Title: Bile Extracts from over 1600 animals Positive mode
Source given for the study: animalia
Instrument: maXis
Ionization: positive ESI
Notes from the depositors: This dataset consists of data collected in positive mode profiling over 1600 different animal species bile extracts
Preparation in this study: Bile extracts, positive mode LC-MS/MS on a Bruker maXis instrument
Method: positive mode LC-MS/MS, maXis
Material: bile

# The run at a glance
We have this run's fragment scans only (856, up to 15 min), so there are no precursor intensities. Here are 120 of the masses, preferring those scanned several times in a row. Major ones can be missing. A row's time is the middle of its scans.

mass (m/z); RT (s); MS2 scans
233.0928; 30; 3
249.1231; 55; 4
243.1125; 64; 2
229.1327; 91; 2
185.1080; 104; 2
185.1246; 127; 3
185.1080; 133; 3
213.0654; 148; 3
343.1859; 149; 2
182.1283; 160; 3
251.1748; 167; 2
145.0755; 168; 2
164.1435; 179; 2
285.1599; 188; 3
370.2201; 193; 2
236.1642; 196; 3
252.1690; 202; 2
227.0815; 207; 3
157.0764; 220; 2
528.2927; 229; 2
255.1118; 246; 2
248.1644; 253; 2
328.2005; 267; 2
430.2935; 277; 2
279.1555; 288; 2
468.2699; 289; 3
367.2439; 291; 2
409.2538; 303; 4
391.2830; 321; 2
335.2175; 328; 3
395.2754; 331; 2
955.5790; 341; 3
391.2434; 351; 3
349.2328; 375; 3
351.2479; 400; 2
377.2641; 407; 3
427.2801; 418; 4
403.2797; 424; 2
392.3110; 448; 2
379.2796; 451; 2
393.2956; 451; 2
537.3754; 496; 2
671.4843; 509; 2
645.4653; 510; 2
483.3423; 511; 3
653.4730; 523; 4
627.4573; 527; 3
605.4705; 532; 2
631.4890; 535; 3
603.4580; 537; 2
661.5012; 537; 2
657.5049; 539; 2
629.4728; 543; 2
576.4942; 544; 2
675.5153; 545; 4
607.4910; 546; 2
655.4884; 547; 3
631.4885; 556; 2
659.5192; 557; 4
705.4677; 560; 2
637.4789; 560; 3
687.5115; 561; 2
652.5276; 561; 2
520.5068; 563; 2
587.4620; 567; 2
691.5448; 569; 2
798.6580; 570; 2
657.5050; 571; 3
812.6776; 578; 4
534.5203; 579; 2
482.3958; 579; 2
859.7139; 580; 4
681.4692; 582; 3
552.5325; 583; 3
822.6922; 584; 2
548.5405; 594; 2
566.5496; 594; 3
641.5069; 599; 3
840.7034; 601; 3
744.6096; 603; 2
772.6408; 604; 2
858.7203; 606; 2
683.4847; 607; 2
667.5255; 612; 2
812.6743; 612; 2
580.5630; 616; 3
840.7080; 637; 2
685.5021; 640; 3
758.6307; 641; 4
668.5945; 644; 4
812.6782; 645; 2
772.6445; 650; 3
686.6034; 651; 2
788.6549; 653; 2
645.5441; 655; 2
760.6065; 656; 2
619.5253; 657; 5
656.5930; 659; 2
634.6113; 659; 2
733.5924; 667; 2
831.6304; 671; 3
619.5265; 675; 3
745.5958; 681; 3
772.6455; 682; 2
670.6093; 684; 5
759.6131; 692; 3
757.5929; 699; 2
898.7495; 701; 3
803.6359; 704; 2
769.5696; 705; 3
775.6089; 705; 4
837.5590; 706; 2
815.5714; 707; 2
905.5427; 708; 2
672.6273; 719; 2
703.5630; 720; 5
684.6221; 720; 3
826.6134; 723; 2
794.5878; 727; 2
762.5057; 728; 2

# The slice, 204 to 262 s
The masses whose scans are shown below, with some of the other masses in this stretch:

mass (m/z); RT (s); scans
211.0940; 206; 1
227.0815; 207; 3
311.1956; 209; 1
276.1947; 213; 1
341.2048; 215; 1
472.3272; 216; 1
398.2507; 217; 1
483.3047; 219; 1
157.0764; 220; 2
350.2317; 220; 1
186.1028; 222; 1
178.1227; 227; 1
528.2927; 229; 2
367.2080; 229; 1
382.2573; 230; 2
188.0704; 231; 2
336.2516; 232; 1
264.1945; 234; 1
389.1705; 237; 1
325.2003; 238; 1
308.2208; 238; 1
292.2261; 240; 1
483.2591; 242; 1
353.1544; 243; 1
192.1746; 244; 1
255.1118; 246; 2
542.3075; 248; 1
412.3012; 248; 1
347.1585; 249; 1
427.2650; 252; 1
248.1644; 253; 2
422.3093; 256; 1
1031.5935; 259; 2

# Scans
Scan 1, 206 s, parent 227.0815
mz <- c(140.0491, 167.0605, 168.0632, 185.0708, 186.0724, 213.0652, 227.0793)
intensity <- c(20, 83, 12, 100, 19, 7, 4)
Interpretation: Likely methyl 9H-pyrido[3,4-b]indole-3-carboxylate, COC(=O)c1cc2c(cn1)[nH]c1ccccc12 (C13H10N2O2, [M+H]+). Estimated probability 0.74. Likely class: Indoles and derivatives.
Assigned peaks:
  227.0793 C13H11N2O2+ (precursor)
  213.0652 C12H9N2O2+ (loss of CH2)
  185.0708 C11H9N2O+ (loss of C2H2O)
  167.0605 C11H7N2+ (loss of C2H4O2)
  140.0491 C10H6N+ (loss of C3H5NO2)
Chance of each structure for C13H10N2O2 [M+H]+:
  methyl 9H-pyrido[3,4-b]indole-3-carboxylate, COC(=O)c1cc2c(cn1)[nH]c1ccccc12: 0.74
  COC(=O)c1nccc2c1[nH]c1ccccc12: 0.08
  something else: 0.18

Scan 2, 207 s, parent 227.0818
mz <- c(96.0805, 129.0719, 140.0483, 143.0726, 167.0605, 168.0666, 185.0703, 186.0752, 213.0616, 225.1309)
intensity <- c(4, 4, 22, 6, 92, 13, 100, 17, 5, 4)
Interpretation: Likely methyl 9H-pyrido[3,4-b]indole-3-carboxylate, COC(=O)c1cc2c(cn1)[nH]c1ccccc12 (C13H10N2O2, [M+H]+). Estimated probability 0.72.
Assigned peaks:
  185.0703 C11H9N2O+ (loss of C2H2O)
  167.0605 C11H7N2+ (loss of C2H4O2)
  140.0483 C10H6N+ (loss of C3H5NO2)
Chance of each structure for C13H10N2O2 [M+H]+:
  methyl 9H-pyrido[3,4-b]indole-3-carboxylate, COC(=O)c1cc2c(cn1)[nH]c1ccccc12: 0.72
  COC(=O)c1nccc2c1[nH]c1ccccc12: 0.08
  something else: 0.20

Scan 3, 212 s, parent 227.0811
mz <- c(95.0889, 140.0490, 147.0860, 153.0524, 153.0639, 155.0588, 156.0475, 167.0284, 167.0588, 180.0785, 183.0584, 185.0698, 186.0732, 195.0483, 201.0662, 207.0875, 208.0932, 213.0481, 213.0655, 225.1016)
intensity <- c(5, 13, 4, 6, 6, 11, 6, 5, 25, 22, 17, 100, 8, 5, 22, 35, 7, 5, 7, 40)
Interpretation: Ion C13H11N2O2+, likely [M+H]+ of C13H10N2O2; structure open. Estimated probability 0.96.
Assigned peaks:
  213.0655 C12H9N2O2+ (loss of CH2)
  201.0662 C11H9N2O2+ (loss of C2H2)
  185.0698 C11H9N2O+ (loss of C2H2O)
  167.0588 C11H7N2+ (loss of C2H4O2)
  155.0588 C10H7N2+ (loss of C3H4O2)
  140.0490 C10H6N+ (loss of C3H5NO2)
Chance of each structure for C13H10N2O2 [M+H]+:
  methyl 9H-pyrido[3,4-b]indole-3-carboxylate, COC(=O)c1cc2c(cn1)[nH]c1ccccc12: 0.46
  COC(=O)c1nccc2c1[nH]c1ccccc12: 0.18
  something else: 0.36

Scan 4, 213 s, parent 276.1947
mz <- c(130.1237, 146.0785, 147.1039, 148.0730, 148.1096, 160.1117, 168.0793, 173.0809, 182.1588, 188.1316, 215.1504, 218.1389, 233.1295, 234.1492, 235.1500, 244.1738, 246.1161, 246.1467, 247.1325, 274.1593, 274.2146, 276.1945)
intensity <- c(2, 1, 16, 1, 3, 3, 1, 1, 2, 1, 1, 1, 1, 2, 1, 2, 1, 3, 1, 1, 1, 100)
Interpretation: Best ion formula, uncertain: C17H26NO2+. Estimated probability 0.53.
Assigned peaks:
  276.1945 C17H26NO2+ (precursor)
  246.1467 C15H20NO2+ (loss of C2H6)
  234.1492 C14H20NO2+ (loss of C3H6)
  160.1117 C11H14N+
  130.1237 C7H16NO+

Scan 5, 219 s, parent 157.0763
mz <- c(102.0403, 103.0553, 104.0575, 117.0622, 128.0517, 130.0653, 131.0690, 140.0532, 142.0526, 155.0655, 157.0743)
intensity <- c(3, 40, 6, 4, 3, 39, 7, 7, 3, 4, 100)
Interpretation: Ion C10H9N2+, likely [M+H]+ of C10H8N2; structure open. This scan alone may not settle the call. Estimated probability 0.92.
Assigned peaks:
  157.0743 C10H9N2+ (precursor)
  130.0653 C9H8N+ (loss of HCN)
  103.0553 C8H7+ (loss of C2H2N2)

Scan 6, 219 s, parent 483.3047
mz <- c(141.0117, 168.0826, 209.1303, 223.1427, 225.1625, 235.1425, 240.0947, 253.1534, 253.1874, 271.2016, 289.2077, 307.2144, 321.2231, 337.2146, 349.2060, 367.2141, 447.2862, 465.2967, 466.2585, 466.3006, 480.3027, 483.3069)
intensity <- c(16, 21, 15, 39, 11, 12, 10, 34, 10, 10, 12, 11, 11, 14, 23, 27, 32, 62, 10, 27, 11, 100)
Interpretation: Precursor loses H2O to 465.2967, 2 H2O to 447.2862. No confident formula. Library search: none.

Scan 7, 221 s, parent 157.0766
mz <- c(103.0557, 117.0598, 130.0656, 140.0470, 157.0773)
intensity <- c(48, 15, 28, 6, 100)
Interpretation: Ion C10H9N2+, likely [M+H]+ of C10H8N2; structure open. Estimated probability 0.99.
Assigned peaks:
  157.0773 C10H9N2+ (precursor)
  130.0656 C9H8N+ (loss of HCN)
  103.0557 C8H7+ (loss of C2H2N2)

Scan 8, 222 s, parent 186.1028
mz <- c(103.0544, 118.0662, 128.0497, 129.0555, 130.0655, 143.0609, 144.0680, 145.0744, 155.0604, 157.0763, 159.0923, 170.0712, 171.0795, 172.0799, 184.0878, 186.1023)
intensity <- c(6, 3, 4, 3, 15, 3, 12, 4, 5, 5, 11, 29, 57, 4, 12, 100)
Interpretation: Ion C11H12N3+, likely [M+H]+ of C11H11N3; structure open. Estimated probability 0.89.
Assigned peaks:
  186.1023 C11H12N3+ (precursor)
  170.0712 C10H8N3+ (loss of CH4)
  159.0923 C10H11N2+ (loss of HCN)
  157.0763 C10H9N2+ (loss of CH3N)
  155.0604 C10H7N2+ (loss of CH5N)
  145.0744 C9H9N2+ (loss of C2H3N)
  143.0609 C9H7N2+ (loss of C2H5N)
  130.0655 C9H8N+ (loss of C2H4N2)
  128.0497 C9H6N+ (loss of C2H6N2)
  118.0662 C8H8N+ (loss of C3H4N2)
  103.0544 C8H7+ (loss of C3H5N3)
Chance of each structure for C11H11N3 [M+H]+:
  N-methyl-5-phenylpyrimidin-2-amine, CNc1ncc(-c2ccccc2)cn1: 0.38
  something else: 0.62

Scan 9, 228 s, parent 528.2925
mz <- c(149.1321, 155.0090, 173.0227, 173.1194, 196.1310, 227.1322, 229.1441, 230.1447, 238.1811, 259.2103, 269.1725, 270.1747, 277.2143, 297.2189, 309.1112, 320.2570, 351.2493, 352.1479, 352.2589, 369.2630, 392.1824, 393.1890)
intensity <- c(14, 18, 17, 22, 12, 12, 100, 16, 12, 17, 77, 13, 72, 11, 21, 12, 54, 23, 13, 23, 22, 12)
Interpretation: Best ion formula, uncertain: C23H47NO10P+. Estimated probability 0.69.
Assigned peaks:
  393.1890 C14H34O10P+
  369.2630 C21H37O5+
  352.2589 C17H39NO4P+
  352.1479 C14H27NO7P+
  351.2493 C21H35O4+
  320.2570 C20H34NO2+
  309.1112 C12H22O7P+
  277.2143 C18H29O2+
  269.1725 C15H25O4+
  238.1811 C14H24NO2+
  229.1441 C12H21O4+
  196.1310 C11H18NO2+
  155.0090 C3H8O5P+
  149.1321 C11H17+

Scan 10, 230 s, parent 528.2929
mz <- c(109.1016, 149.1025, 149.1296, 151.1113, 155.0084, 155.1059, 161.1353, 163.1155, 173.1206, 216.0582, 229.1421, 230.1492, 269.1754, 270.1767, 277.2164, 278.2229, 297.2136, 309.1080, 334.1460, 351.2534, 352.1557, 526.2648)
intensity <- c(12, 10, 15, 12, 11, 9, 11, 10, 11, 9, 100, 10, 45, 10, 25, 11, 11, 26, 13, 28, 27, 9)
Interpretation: Best ion formula, uncertain: C23H47NO10P+. Estimated probability 0.69.
Assigned peaks:
  351.2534 C21H35O4+
  309.1080 C12H22O7P+
  277.2164 C18H29O2+
  269.1754 C15H25O4+
  229.1421 C12H21O4+
  155.1059 C9H15O2+
  155.0084 C3H8O5P+
  151.1113 C10H15O+
  109.1016 C8H13+

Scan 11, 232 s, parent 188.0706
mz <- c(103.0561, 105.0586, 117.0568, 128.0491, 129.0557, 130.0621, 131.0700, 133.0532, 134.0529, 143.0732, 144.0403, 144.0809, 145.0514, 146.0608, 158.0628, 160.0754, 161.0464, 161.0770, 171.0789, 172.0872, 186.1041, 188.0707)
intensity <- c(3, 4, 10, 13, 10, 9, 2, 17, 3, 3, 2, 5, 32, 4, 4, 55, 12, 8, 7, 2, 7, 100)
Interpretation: Composition C11H10NO2+; not identified further. Estimated probability 1.00.
Assigned peaks:
  188.0707 C11H10NO2+ (precursor)
  160.0754 C10H10NO+ (loss of CO)
  146.0608 C9H8NO+ (loss of C2H2O)
  144.0809 C10H10N+ (loss of CO2)
  128.0491 C9H6N+ (loss of C2H4O2)

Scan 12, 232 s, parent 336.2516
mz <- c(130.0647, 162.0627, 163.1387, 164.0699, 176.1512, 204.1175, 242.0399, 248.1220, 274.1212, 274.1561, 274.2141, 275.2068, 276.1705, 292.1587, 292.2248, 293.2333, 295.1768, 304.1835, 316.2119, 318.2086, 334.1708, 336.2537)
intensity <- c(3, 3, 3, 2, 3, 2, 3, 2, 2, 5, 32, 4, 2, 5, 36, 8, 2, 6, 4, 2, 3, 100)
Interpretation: Best ion formula, uncertain: C20H34NO3+. This scan alone may not settle the call. Estimated probability 0.67.
Assigned peaks:
  336.2537 C20H34NO3+ (precursor)
  292.2248 C18H30NO2+ (loss of C2H4O)
  274.2141 C18H28NO+ (loss of C2H6O2)
  164.0699 C9H10NO2+
  130.0647 C9H8N+

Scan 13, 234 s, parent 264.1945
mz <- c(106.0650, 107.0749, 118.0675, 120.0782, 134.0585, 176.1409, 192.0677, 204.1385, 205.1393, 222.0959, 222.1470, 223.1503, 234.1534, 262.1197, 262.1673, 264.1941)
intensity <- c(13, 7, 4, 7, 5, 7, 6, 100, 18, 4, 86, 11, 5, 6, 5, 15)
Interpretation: Ion C16H26NO2+, likely [M+H]+ of C16H25NO2; structure open. Estimated probability 0.80.
Assigned peaks:
  264.1941 C16H26NO2+ (precursor)
  222.1470 C13H20NO2+ (loss of C3H6)
  204.1385 C13H18NO+ (loss of C3H8O)
  134.0585 C8H8NO+
  106.0650 C7H8N+

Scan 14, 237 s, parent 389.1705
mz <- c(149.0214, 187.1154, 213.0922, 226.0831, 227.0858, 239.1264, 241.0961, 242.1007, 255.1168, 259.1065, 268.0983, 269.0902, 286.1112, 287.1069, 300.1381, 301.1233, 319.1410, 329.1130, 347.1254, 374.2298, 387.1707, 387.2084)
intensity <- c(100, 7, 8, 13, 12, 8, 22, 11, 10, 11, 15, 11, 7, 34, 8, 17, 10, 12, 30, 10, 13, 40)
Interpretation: Precursor loses C3H6 to 347.1254. No confident formula. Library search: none.

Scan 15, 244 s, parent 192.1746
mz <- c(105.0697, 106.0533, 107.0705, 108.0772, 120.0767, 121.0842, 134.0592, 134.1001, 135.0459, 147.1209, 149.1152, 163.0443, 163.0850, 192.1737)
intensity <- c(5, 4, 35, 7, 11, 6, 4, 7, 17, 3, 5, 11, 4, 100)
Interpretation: No confident formula. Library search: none.

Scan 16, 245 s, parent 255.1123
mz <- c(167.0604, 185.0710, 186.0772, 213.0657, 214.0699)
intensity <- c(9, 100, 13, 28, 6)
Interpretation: Composition C15H15N2O2+; not identified further. Estimated probability 0.99.
Assigned peaks:
  213.0657 C12H9N2O2+ (loss of C3H6)
  185.0710 C11H9N2O+ (loss of C4H6O)
  167.0604 C11H7N2+ (loss of C4H8O2)

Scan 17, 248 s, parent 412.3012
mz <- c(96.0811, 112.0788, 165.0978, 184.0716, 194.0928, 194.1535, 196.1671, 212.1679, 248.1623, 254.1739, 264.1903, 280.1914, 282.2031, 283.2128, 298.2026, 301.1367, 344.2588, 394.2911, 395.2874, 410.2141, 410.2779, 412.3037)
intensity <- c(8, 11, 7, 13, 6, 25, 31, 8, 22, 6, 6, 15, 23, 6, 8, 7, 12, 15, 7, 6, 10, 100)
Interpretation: Precursor loses H2O to 394.2911. Small ions: 96.0811 C6H10N+. Tentative formulas, best first: C23H42NO5+ 0.49. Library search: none.

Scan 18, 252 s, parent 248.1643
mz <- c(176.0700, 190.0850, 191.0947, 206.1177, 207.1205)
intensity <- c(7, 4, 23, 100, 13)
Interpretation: Ion C15H22NO2+, likely [M+H]+ of C15H21NO2; structure open. Estimated probability 0.88.
Assigned peaks:
  206.1177 C12H16NO2+ (loss of C3H6)
  190.0850 C11H12NO2+ (loss of C4H10)
  176.0700 C10H10NO2+ (loss of C5H12)

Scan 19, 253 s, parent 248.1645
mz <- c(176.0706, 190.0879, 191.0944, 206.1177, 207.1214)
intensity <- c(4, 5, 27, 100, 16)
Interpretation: Ion C15H22NO2+, likely [M+H]+ of C15H21NO2; structure open. Estimated probability 0.88.
Assigned peaks:
  206.1177 C12H16NO2+ (loss of C3H6)
  190.0879 C11H12NO2+ (loss of C4H10)
  176.0706 C10H10NO2+ (loss of C5H12)

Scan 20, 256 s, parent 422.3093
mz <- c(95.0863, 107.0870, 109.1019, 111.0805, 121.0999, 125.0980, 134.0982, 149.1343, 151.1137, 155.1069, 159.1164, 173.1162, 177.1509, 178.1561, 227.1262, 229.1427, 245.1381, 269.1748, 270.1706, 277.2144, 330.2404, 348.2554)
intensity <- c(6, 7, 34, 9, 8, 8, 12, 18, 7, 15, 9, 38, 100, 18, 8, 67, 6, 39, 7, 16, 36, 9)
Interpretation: Small ions: 109.1019 C8H13+, 107.0870 C8H11+, 95.0863 C7H11+. No confident formula. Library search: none.

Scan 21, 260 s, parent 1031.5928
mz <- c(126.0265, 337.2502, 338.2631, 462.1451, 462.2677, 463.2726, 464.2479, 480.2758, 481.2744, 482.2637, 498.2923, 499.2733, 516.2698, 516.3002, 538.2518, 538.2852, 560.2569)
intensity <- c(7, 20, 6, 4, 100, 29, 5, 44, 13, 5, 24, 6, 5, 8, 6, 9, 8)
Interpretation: Composition C52H91N2O14S2+; not identified further. This scan alone may not settle the call. Estimated probability 0.93.

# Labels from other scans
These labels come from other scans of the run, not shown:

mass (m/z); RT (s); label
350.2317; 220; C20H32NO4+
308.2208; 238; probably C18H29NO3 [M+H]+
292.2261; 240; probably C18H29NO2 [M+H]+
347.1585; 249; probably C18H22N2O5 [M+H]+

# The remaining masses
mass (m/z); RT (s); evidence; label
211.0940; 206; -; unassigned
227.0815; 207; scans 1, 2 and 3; likely methyl 9H-pyrido[3,4-b]indole-3-carboxylate, C13H10N2O2 [M+H]+
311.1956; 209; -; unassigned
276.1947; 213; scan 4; tentatively C17H26NO2+
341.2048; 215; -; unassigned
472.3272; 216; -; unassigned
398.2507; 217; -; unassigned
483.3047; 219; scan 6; unassigned
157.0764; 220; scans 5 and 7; probably C10H8N2 [M+H]+
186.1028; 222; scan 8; probably C11H11N3 [M+H]+
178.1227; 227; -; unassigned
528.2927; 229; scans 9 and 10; tentatively C23H47NO10P+
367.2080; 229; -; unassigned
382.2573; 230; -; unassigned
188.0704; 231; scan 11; C11H10NO2+
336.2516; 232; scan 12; tentatively C20H34NO3+
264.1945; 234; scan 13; probably C16H25NO2 [M+H]+
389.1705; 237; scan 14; unassigned
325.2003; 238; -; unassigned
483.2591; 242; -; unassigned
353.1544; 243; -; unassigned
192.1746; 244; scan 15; unassigned
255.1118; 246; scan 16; C15H15N2O2+
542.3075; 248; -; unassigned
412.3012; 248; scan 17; unassigned
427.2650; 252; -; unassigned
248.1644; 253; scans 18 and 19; probably C15H21NO2 [M+H]+
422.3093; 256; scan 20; unassigned
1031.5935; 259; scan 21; probably C52H91N2O14S2+